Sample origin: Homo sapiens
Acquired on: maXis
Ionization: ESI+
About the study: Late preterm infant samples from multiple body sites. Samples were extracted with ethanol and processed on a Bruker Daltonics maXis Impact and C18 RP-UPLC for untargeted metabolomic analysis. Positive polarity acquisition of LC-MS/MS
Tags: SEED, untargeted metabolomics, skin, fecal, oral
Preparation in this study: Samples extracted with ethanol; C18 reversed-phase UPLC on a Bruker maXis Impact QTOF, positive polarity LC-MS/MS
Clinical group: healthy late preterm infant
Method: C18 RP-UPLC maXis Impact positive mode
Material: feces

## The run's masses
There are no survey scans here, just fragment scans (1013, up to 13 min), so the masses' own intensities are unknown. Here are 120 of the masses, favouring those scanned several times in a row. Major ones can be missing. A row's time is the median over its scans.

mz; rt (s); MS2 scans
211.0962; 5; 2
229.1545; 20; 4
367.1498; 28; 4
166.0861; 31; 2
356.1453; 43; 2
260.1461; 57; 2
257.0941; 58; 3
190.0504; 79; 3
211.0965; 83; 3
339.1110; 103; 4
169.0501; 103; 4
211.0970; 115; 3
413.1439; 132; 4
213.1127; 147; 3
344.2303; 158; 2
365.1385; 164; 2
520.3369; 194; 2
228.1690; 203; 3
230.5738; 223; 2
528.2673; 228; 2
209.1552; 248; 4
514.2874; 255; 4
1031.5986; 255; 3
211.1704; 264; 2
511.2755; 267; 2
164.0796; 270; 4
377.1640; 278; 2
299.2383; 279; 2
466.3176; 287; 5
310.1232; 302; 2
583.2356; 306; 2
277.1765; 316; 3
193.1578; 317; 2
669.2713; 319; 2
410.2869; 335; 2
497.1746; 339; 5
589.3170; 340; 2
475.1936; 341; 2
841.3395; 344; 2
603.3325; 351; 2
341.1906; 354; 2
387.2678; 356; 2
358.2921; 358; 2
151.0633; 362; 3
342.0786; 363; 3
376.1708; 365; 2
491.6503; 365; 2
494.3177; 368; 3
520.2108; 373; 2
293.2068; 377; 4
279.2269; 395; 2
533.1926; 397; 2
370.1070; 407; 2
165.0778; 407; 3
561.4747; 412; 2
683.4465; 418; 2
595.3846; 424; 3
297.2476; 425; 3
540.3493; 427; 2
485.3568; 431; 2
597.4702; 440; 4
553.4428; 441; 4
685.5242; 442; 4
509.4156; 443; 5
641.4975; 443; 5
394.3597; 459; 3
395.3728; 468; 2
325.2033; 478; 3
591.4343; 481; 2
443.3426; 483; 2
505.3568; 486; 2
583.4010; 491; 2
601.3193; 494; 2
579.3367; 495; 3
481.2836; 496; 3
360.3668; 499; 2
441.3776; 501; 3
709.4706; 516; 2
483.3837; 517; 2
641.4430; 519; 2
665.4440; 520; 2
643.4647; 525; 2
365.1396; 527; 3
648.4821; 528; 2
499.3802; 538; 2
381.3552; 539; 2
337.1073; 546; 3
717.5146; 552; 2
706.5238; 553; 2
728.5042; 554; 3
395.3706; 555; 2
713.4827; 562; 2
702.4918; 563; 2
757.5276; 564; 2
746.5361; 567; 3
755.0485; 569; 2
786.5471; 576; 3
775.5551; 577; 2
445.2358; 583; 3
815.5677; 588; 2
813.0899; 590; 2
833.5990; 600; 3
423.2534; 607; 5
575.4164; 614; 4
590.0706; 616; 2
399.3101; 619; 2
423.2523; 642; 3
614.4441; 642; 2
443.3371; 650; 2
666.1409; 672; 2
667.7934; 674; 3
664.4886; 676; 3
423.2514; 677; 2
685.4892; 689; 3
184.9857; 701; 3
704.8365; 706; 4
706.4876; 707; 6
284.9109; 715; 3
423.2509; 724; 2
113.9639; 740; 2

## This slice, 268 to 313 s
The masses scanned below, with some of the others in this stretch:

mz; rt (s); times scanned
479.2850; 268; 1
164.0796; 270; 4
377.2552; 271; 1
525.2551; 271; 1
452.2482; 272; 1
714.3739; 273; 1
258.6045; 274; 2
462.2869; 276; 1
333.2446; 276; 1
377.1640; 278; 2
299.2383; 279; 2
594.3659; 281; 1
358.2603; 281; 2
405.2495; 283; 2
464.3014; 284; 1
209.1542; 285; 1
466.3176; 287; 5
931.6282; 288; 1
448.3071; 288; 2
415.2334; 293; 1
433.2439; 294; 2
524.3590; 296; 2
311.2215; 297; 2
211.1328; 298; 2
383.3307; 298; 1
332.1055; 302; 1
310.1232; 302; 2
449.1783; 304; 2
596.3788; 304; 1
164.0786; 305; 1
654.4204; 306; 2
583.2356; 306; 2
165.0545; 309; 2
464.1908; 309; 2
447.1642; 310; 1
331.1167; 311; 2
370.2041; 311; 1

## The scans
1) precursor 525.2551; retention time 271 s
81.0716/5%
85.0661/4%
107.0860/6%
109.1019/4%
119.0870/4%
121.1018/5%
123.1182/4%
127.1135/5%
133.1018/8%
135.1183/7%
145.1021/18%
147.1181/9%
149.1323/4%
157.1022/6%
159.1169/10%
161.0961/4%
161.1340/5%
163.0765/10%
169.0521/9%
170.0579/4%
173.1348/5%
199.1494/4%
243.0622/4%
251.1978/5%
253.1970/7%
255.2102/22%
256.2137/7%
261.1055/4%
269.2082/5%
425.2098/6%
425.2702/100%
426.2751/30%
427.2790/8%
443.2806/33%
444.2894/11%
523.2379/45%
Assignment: Low-mass fragments fit 135.1183 C10H15+, 81.0716 C6H9+. No confident formula. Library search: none.

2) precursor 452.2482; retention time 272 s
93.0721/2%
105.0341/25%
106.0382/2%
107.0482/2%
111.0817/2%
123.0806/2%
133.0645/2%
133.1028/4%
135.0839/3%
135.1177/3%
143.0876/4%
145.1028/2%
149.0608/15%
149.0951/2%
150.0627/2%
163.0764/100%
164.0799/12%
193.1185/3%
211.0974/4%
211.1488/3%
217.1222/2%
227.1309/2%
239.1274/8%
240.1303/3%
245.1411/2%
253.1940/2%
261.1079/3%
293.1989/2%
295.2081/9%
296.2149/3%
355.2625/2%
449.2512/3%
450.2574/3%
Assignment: Tentative composition C24H38NO5S+. This scan alone may not settle the call. Estimated probability 0.71.
Fragment ions:
  m/z 239.1274 C13H19O4+
  m/z 163.0764 C10H11O2+
  m/z 149.0608 C9H9O2+
  m/z 105.0341 C7H5O+

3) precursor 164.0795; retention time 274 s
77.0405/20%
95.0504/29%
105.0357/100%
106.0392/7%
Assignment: C10H11O2+; most likely C10H10O2 as [M+H]+. No structure assigned. What was isolated is the M+1 isotope of that ion. Estimated probability 0.91.

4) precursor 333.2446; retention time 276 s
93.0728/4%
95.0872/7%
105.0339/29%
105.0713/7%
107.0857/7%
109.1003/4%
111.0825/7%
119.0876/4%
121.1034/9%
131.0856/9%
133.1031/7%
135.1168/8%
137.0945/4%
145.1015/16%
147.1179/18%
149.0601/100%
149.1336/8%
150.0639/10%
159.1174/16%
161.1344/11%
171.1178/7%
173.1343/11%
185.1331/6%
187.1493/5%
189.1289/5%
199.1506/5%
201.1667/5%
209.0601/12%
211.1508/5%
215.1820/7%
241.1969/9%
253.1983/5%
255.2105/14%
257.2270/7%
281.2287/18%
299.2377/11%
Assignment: Tentative composition C21H33O3+. Estimated probability 0.71.
Ranked candidates for C21H32O3 [M+H]+:
  17alpha-hydroxypregnenolone, CC(=O)C1(O)CCC2C3CC=C4CC(O)CCC4(C)C3CCC21C, p=0.06
  Alfaxalone, CC(=O)C1CCC2C3CCC4CC(O)CCC4(C)C3C(=O)CC12C, p=0.04
  other, p=0.90
Fragment ions:
  m/z 257.2270 C19H29+ loss of C2H4O3
  m/z 255.2105 C19H27+ loss of C2H6O3
  m/z 253.1983 C19H25+
  m/z 241.1969 C18H25+ loss of C3H8O3
  m/z 215.1820 C16H23+
  m/z 201.1667 C15H21+
  m/z 199.1506 C15H19+
  m/z 189.1289 C13H17O+
  m/z 187.1493 C14H19+
  m/z 185.1331 C14H17+
  m/z 173.1343 C13H17+
  m/z 171.1178 C13H15+
  m/z 161.1344 C12H17+
  m/z 159.1174 C12H15+
  m/z 149.1336 C11H17+
  m/z 149.0601 C9H9O2+
  m/z 147.1179 C11H15+
  m/z 145.1015 C11H13+
  m/z 135.1168 C10H15+
  m/z 133.1031 C10H13+
  m/z 131.0856 C10H11+
  m/z 121.1034 C9H13+
  m/z 119.0876 C9H11+
  m/z 111.0825 C7H11O+
  m/z 109.1003 C8H13+
  m/z 107.0857 C8H11+
  m/z 105.0713 C8H9+
  m/z 105.0339 C7H5O+
  m/z 95.0872 C7H11+

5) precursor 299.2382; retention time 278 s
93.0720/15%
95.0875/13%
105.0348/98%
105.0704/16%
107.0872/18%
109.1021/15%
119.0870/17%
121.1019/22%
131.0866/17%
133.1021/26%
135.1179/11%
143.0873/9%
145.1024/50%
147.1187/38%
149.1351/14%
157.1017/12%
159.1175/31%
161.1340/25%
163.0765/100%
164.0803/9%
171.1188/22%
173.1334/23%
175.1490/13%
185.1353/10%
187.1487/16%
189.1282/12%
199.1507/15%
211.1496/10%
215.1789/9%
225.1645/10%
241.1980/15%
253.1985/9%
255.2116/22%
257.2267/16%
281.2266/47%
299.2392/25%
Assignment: Ion formula C21H31O+; adduct and structure open. Estimated probability 1.00. Likely class: Steroids and steroid derivatives.
Ranked candidates:
  5beta-pregnan-3,20-dione, CC(=O)C1CCC2C3CCC4CC(=O)CCC4(C)C3CCC12C as [M+H-H2O]+, p=0.39
  CC(=O)C1(O)CCC2C3CCC4CC(O)CCC4(C)C3CCC21C as [M+H-2H2O]+, p=0.05
  CC(=O)C1(O)CCC2C3CCC4CC=CCC4(C)C3CCC21C as [M+H-H2O]+ (in silico), p=0.04
  other, p=0.52
Fragment ions:
  m/z 299.2392 precursor
  m/z 281.2266 C21H29+ loss of H2O
  m/z 257.2267 C19H29+ loss of C2H2O
  m/z 255.2116 C19H27+ loss of C2H4O
  m/z 253.1985 C19H25+ loss of C2H6O
  m/z 241.1980 C18H25+ loss of C3H6O
  m/z 225.1645 C17H21+ loss of C4H10O
  m/z 215.1789 C16H23+ loss of C5H8O
  m/z 211.1496 C16H19+ loss of C5H12O
  m/z 199.1507 C15H19+
  m/z 189.1282 C13H17O+
  m/z 187.1487 C14H19+
  m/z 185.1353 C14H17+
  m/z 175.1490 C13H19+
  m/z 173.1334 C13H17+
  m/z 171.1188 C13H15+
  m/z 161.1340 C12H17+
  m/z 159.1175 C12H15+
  m/z 157.1017 C12H13+
  m/z 149.1351 C11H17+
  m/z 147.1187 C11H15+
  m/z 145.1024 C11H13+
  m/z 143.0873 C11H11+
  m/z 135.1179 C10H15+
  m/z 133.1021 C10H13+
  m/z 131.0866 C10H11+
  m/z 121.1019 C9H13+
  m/z 119.0870 C9H11+
  m/z 109.1021 C8H13+
  m/z 107.0872 C8H11+
  m/z 105.0704 C8H9+
  m/z 105.0348 C7H5O+
  m/z 95.0875 C7H11+
  m/z 93.0720 C7H9+

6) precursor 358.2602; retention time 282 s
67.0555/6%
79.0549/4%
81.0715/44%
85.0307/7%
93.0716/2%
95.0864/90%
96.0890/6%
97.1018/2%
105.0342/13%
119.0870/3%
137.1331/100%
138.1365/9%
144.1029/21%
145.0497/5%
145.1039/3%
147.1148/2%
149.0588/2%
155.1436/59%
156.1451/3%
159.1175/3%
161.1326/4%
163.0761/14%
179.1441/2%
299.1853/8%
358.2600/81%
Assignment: C19H36NO5+; most likely C19H35NO5 as [M+H]+. No structure assigned. Estimated probability 0.79.
Fragment ions:
  m/z 358.2600 precursor
  m/z 299.1853 C16H27O5+ loss of C3H9N
  m/z 163.0761 C10H11O2+
  m/z 155.1436 C10H19O+
  m/z 145.0497 C6H9O4+
  m/z 144.1029 C7H14NO2+
  m/z 137.1331 C10H17+
  m/z 105.0342 C7H5O+
  m/z 95.0864 C7H11+
  m/z 85.0307 C4H5O2+
  m/z 81.0715 C6H9+
  m/z 67.0555 C5H7+

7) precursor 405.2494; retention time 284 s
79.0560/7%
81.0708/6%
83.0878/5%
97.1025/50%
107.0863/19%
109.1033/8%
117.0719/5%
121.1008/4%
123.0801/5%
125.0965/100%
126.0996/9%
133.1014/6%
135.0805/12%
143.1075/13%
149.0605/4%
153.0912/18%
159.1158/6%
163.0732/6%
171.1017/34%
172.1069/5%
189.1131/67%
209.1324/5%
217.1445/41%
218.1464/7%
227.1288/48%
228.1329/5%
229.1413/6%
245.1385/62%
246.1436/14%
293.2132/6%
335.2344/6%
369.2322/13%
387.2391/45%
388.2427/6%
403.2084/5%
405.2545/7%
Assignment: Tentative composition C20H37O8+.
Fragment ions:
  m/z 405.2545 precursor
  m/z 387.2391 C20H35O7+ loss of H2O
  m/z 369.2322 C20H33O6+ loss of 2 H2O
  m/z 293.2132 C18H29O3+
  m/z 245.1385 C12H21O5+
  m/z 227.1288 C12H19O4+
  m/z 217.1445 C11H21O4+
  m/z 209.1324 C16H17+
  m/z 189.1131 C9H17O4+
  m/z 171.1017 C9H15O3+
  m/z 159.1158 C12H15+
  m/z 153.0912 C9H13O2+
  m/z 149.0605 C9H9O2+
  m/z 143.1075 C8H15O2+
  m/z 135.0805 C9H11O+
  m/z 133.1014 C10H13+
  m/z 125.0965 C8H13O+
  m/z 123.0801 C8H11O+
  m/z 121.1008 C9H13+
  m/z 117.0719 C9H9+
  m/z 109.1033 C8H13+
  m/z 107.0863 C8H11+
  m/z 97.1025 C7H13+
  m/z 83.0878 C6H11+
  m/z 81.0708 C6H9+
  m/z 79.0560 C6H7+

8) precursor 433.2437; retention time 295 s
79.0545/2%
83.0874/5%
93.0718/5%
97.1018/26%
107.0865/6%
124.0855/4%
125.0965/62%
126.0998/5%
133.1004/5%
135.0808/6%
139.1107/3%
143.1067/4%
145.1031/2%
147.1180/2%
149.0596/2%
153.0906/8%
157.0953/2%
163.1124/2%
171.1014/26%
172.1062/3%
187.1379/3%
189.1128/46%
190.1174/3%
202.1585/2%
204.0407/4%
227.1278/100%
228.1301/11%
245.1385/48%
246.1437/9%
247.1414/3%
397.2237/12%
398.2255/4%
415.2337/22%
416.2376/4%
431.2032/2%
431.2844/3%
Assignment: Likely magnesium adduct ion: MgC18H39N3O5S+. Estimated probability 0.54.

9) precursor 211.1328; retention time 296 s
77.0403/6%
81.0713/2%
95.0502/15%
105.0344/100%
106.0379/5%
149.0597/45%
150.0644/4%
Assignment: C12H19O3+; most likely C12H18O3 as [M+H]+. No structure assigned. Estimated probability 0.85.
Fragment ions:
  m/z 149.0597 C9H9O2+
  m/z 105.0344 C7H5O+
  m/z 95.0502 C6H7O+
  m/z 77.0403 C6H5+

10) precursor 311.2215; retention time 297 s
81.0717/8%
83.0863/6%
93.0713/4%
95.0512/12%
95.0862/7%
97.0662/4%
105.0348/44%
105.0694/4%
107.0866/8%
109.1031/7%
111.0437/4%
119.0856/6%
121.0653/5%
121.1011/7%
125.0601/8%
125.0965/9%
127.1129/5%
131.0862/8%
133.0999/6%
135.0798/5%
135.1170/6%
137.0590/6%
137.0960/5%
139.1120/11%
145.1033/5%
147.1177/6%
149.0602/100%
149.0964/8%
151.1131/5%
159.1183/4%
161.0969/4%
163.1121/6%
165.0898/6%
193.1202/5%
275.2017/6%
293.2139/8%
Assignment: Tentative composition C18H31O4+. Estimated probability 0.82.
Fragment ions:
  m/z 293.2139 C18H29O3+ loss of H2O
  m/z 275.2017 C18H27O2+ loss of 2 H2O
  m/z 163.1121 C11H15O+
  m/z 159.1183 C12H15+
  m/z 151.1131 C10H15O+
  m/z 149.0964 C10H13O+
  m/z 149.0602 C9H9O2+
  m/z 147.1177 C11H15+
  m/z 145.1033 C11H13+
  m/z 139.1120 C9H15O+
  m/z 137.0960 C9H13O+
  m/z 137.0590 C8H9O2+
  m/z 135.1170 C10H15+
  m/z 135.0798 C9H11O+
  m/z 133.0999 C10H13+
  m/z 131.0862 C10H11+
  m/z 127.1129 C8H15O+
  m/z 125.0965 C8H13O+
  m/z 125.0601 C7H9O2+
  m/z 121.1011 C9H13+
  m/z 121.0653 C8H9O+
  m/z 119.0856 C9H11+
  m/z 109.1031 C8H13+
  m/z 107.0866 C8H11+
  m/z 105.0694 C8H9+
  m/z 105.0348 C7H5O+
  m/z 97.0662 C6H9O+
  m/z 95.0862 C7H11+
  m/z 95.0512 C6H7O+
  m/z 93.0713 C7H9+
  m/z 83.0863 C6H11+
  m/z 81.0717 C6H9+

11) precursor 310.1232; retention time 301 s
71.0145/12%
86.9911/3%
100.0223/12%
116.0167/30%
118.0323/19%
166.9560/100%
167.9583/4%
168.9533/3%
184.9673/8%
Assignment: Tentative composition C12H25NO4PS+. Estimated probability 0.67.
Ranked candidates for C12H24NO4PS [M+H]+:
  CCCCOP(=O)(OCCCC)SC=CC(=O)NC (in silico), p=0.13
  other, p=0.87
Fragment ions:
  m/z 166.9560 C3H4O4PS+
  m/z 118.0323 C4H8NOS+
  m/z 116.0167 C4H6NOS+
  m/z 100.0223 C4H6NS+

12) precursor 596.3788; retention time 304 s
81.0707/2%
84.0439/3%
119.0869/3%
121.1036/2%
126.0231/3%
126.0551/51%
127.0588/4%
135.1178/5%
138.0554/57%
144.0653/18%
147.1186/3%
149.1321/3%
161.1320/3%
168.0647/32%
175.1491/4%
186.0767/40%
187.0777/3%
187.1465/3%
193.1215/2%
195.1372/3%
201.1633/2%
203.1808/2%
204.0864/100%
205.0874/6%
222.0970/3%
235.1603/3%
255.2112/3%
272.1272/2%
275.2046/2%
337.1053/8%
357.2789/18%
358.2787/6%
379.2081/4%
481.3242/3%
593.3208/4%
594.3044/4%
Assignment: [M+H]+ of C32H53NO9; a weak lead is CC(=O)NC1C(OC2CC3C4CCC(C(C)CCC(=O)O)C4(C)CCC3C3(C)CCC(O)CC23)OC(CO)C(O)C1O or something close to it. Estimated probability 0.52. Likely class: Steroids and steroid derivatives.
Ranked candidates for C32H53NO9 [M+H]+:
  CC(=O)NC1C(OC2CC3C4CCC(C(C)CCC(=O)O)C4(C)CCC3C3(C)CCC(O)CC23)OC(CO)C(O)C1O, p=0.11
  CC(=O)NC1C(OC2CCC3(C)C(C2)CC(O)C2C3CCC3(C)C(C(C)CCC(=O)O)CCC23)OC(CO)C(O)C1O, p=0.08
  CC(=O)NC1C(OC2CC3CC(O)CCC3(C)C3CCC4(C)C(C(C)CCC(=O)O)CCC4C23)OC(CO)C(O)C1O, p=0.05
  CC(=O)NC1C(OC2CCC3(C)C(CCC4C3CC(O)C3(C)C(C(C)CCC(=O)O)CCC43)C2)OC(CO)C(O)C1O, p=0.05
  CC(=O)NC1C(OC2CCC3(C)C(C2)C(O)CC2C4CCC(C(C)CCC(=O)O)C4(C)CCC23)OC(CO)C(O)C1O, p=0.04
  other, p=0.67
Fragment ions:
  m/z 358.2787 C23H36NO2+
  m/z 357.2789 C24H37O2+
  m/z 204.0864 C8H14NO5+
  m/z 186.0767 C8H12NO4+
  m/z 168.0647 C8H10NO3+
  m/z 144.0653 C6H10NO3+
  m/z 138.0554 C7H8NO2+
  m/z 135.1178 C10H15+
  m/z 126.0551 C6H8NO2+

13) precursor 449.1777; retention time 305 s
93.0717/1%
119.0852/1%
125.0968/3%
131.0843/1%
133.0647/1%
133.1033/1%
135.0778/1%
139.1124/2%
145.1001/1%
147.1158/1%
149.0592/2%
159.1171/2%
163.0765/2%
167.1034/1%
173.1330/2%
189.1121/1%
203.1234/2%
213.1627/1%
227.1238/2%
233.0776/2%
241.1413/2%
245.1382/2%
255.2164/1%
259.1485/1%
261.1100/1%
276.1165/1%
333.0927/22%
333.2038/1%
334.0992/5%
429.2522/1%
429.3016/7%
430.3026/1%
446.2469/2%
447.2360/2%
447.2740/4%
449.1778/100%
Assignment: Tentative composition C21H30NaO9+. This scan alone may not settle the call. Estimated probability 0.86.
Fragment ions:
  m/z 449.1778 precursor
  m/z 333.0927 C15H18NaO7+
  m/z 261.1100 C13H18NaO4+
  m/z 241.1413 C11H22NaO4+
  m/z 233.0776 C11H14NaO4+
  m/z 227.1238 C10H20NaO4+
  m/z 189.1121 C9H17O4+
  m/z 167.1034 C8H16NaO2+
  m/z 163.0765 C10H11O2+
  m/z 159.1171 C12H15+
  m/z 139.1124 C9H15O+
  m/z 135.0778 C7H12NaO+
  m/z 133.1033 C10H13+
  m/z 125.0968 C8H13O+
  m/z 93.0717 C7H9+

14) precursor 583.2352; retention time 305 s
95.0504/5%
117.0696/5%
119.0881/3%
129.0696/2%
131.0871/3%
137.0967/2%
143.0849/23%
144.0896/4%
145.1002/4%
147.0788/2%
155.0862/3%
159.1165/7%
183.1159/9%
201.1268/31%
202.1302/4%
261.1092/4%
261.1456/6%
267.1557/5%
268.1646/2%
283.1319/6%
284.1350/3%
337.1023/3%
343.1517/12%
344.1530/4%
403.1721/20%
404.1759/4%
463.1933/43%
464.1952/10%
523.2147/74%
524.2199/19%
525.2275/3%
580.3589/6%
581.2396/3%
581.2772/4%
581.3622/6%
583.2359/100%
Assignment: Tentative composition C26H40NaO13+. Estimated probability 0.58.
Fragment ions:
  m/z 583.2359 precursor
  m/z 525.2275 C24H38NaO11+ loss of C2H2O2
  m/z 523.2147 C24H36NaO11+ loss of C2H4O2
  m/z 403.1721 C20H28NaO7+
  m/z 343.1517 C18H24NaO5+
  m/z 337.1023 C9H21O13+
  m/z 267.1557 C13H24NaO4+
  m/z 261.1456 C14H22NaO3+
  m/z 261.1092 C13H18NaO4+
  m/z 131.0871 C10H11+
  m/z 95.0504 C6H7O+

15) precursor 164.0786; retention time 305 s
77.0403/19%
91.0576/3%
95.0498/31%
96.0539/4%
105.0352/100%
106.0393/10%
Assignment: Ion formula C10H11O2+; adduct and structure open. What was isolated is the M+1 isotope of that ion. Estimated probability 0.97.

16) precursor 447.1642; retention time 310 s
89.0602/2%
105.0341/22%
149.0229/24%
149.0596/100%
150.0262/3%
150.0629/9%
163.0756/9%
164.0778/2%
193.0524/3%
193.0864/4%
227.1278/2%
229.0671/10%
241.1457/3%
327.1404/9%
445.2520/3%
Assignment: Tentative composition C23H27O9+. Estimated probability 0.90. Likely class: Benzene and substituted derivatives.
Ranked candidates for C23H26O9 [M+H]+:
  O=C(OCCOCCOCCOCCOC(=O)c1ccccc1C(=O)O)c1ccccc1 (in silico), p=0.13
  O=C(OCCOCCOC(=O)c1ccccc1C(=O)OCCOCCO)c1ccccc1 (in silico), p=0.06
  other, p=0.81
Fragment ions:
  m/z 229.0671 C17H9O+
  m/z 193.0864 C11H13O3+
  m/z 163.0756 C10H11O2+
  m/z 149.0596 C9H9O2+
  m/z 149.0229 C8H5O3+
  m/z 105.0341 C7H5O+

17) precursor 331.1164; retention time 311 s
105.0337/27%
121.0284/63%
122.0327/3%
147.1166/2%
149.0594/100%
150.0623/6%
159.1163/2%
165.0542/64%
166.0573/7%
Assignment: C18H19O6+; most likely C18H18O6 as [M+H]+. No structure assigned. Estimated probability 0.77. Likely class: Benzene and substituted derivatives.
Ranked candidates for C18H18O6 [M+H]+:
  O=C(OCCOCCOC(=O)c1ccc(O)cc1)c1ccccc1 (in silico), p=0.16
  O=C(OCCOCCOC(=O)c1ccccc1O)c1ccccc1 (in silico), p=0.03
  other, p=0.81
Fragment ions:
  m/z 165.0542 C9H9O3+
  m/z 149.0594 C9H9O2+
  m/z 121.0284 C7H5O2+
  m/z 105.0337 C7H5O+

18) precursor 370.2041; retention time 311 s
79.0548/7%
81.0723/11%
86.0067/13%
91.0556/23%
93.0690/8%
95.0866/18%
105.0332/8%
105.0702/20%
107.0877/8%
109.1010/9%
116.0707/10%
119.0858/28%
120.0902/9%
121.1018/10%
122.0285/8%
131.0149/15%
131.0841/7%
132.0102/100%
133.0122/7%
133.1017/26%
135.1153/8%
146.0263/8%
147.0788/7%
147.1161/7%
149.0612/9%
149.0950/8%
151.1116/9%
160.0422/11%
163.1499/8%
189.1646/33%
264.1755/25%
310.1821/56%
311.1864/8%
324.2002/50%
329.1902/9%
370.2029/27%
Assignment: C19H32NO4S+; most likely C19H31NO4S as [M+H]+. No structure assigned. Estimated probability 0.85. Likely class: Carboxylic acids and derivatives.
Fragment ions:
  m/z 370.2029 precursor
  m/z 324.2002 C18H30NO2S+ loss of CH2O2
  m/z 310.1821 C17H28NO2S+ loss of C2H4O2
  m/z 264.1755 C19H22N+
  m/z 189.1646 C14H21+
  m/z 163.1499 C12H19+
  m/z 160.0422 C6H10NO2S+
  m/z 151.1116 C10H15O+
  m/z 149.0950 C10H13O+
  m/z 149.0612 C9H9O2+
  m/z 147.1161 C11H15+
  m/z 133.1017 C10H13+
  m/z 122.0285 C3H8NO2S+
  m/z 121.1018 C9H13+
  m/z 119.0858 C9H11+
  m/z 116.0707 C5H10NO2+
  m/z 109.1010 C8H13+
  m/z 107.0877 C8H11+
  m/z 105.0702 C8H9+
  m/z 105.0332 C7H5O+
  m/z 95.0866 C7H11+
  m/z 93.0690 C7H9+
  m/z 91.0556 C7H7+
  m/z 86.0067 C3H4NS+
  m/z 79.0548 C6H7+

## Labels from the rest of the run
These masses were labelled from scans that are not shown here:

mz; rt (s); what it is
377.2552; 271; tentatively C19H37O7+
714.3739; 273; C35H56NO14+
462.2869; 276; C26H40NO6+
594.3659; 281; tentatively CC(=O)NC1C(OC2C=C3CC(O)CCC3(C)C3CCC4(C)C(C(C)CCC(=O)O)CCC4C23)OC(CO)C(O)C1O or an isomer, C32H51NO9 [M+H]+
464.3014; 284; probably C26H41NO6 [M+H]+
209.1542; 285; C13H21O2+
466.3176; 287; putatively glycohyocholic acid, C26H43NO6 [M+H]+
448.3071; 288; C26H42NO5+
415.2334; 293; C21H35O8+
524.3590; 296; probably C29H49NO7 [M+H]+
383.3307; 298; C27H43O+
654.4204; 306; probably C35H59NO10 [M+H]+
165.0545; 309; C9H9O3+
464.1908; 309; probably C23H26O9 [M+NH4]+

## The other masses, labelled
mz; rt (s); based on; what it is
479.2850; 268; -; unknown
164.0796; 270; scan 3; perhaps an isotope peak of C10H11O2+
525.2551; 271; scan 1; unknown
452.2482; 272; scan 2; tentatively C24H38NO5S+
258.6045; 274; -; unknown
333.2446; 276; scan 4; tentatively C21H33O3+
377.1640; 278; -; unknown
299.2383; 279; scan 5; C21H31O+
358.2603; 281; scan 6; probably C19H35NO5 [M+H]+
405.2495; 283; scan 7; tentatively C20H37O8+
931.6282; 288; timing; probably [2M+H]+ of the molecule that gives 466.3176 (putatively glycohyocholic acid)
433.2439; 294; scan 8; probably a magnesium adduct ion
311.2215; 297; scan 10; tentatively C18H31O4+
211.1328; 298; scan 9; probably C12H18O3 [M+H]+
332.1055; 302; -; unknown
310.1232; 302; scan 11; tentatively C12H25NO4PS+
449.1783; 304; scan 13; tentatively C21H30NaO9+
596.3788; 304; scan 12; tentatively CC(=O)NC1C(OC2CC3C4CCC(C(C)CCC(=O)O)C4(C)CCC3C3(C)CCC(O)CC23)OC(CO)C(O)C1O or an isomer, C32H53NO9 [M+H]+
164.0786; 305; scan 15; perhaps an isotope peak of C10H11O2+
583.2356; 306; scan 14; tentatively C26H40NaO13+
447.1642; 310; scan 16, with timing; probably [M+H]+ of the molecule that gives 464.1908 (C23H26O9)
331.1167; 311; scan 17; probably C18H18O6 [M+H]+
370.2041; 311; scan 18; probably C19H31NO4S [M+H]+

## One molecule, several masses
- At 287 s, 2 masses probably come from one molecule, putatively glycohyocholic acid (C26H43NO6): 466.3176 [M+H]+ and 931.6282 [2M+H]+.
- At 309 s, 2 masses probably come from one molecule, C23H26O9: 464.1908 [M+NH4]+ and 447.1642 [M+H]+.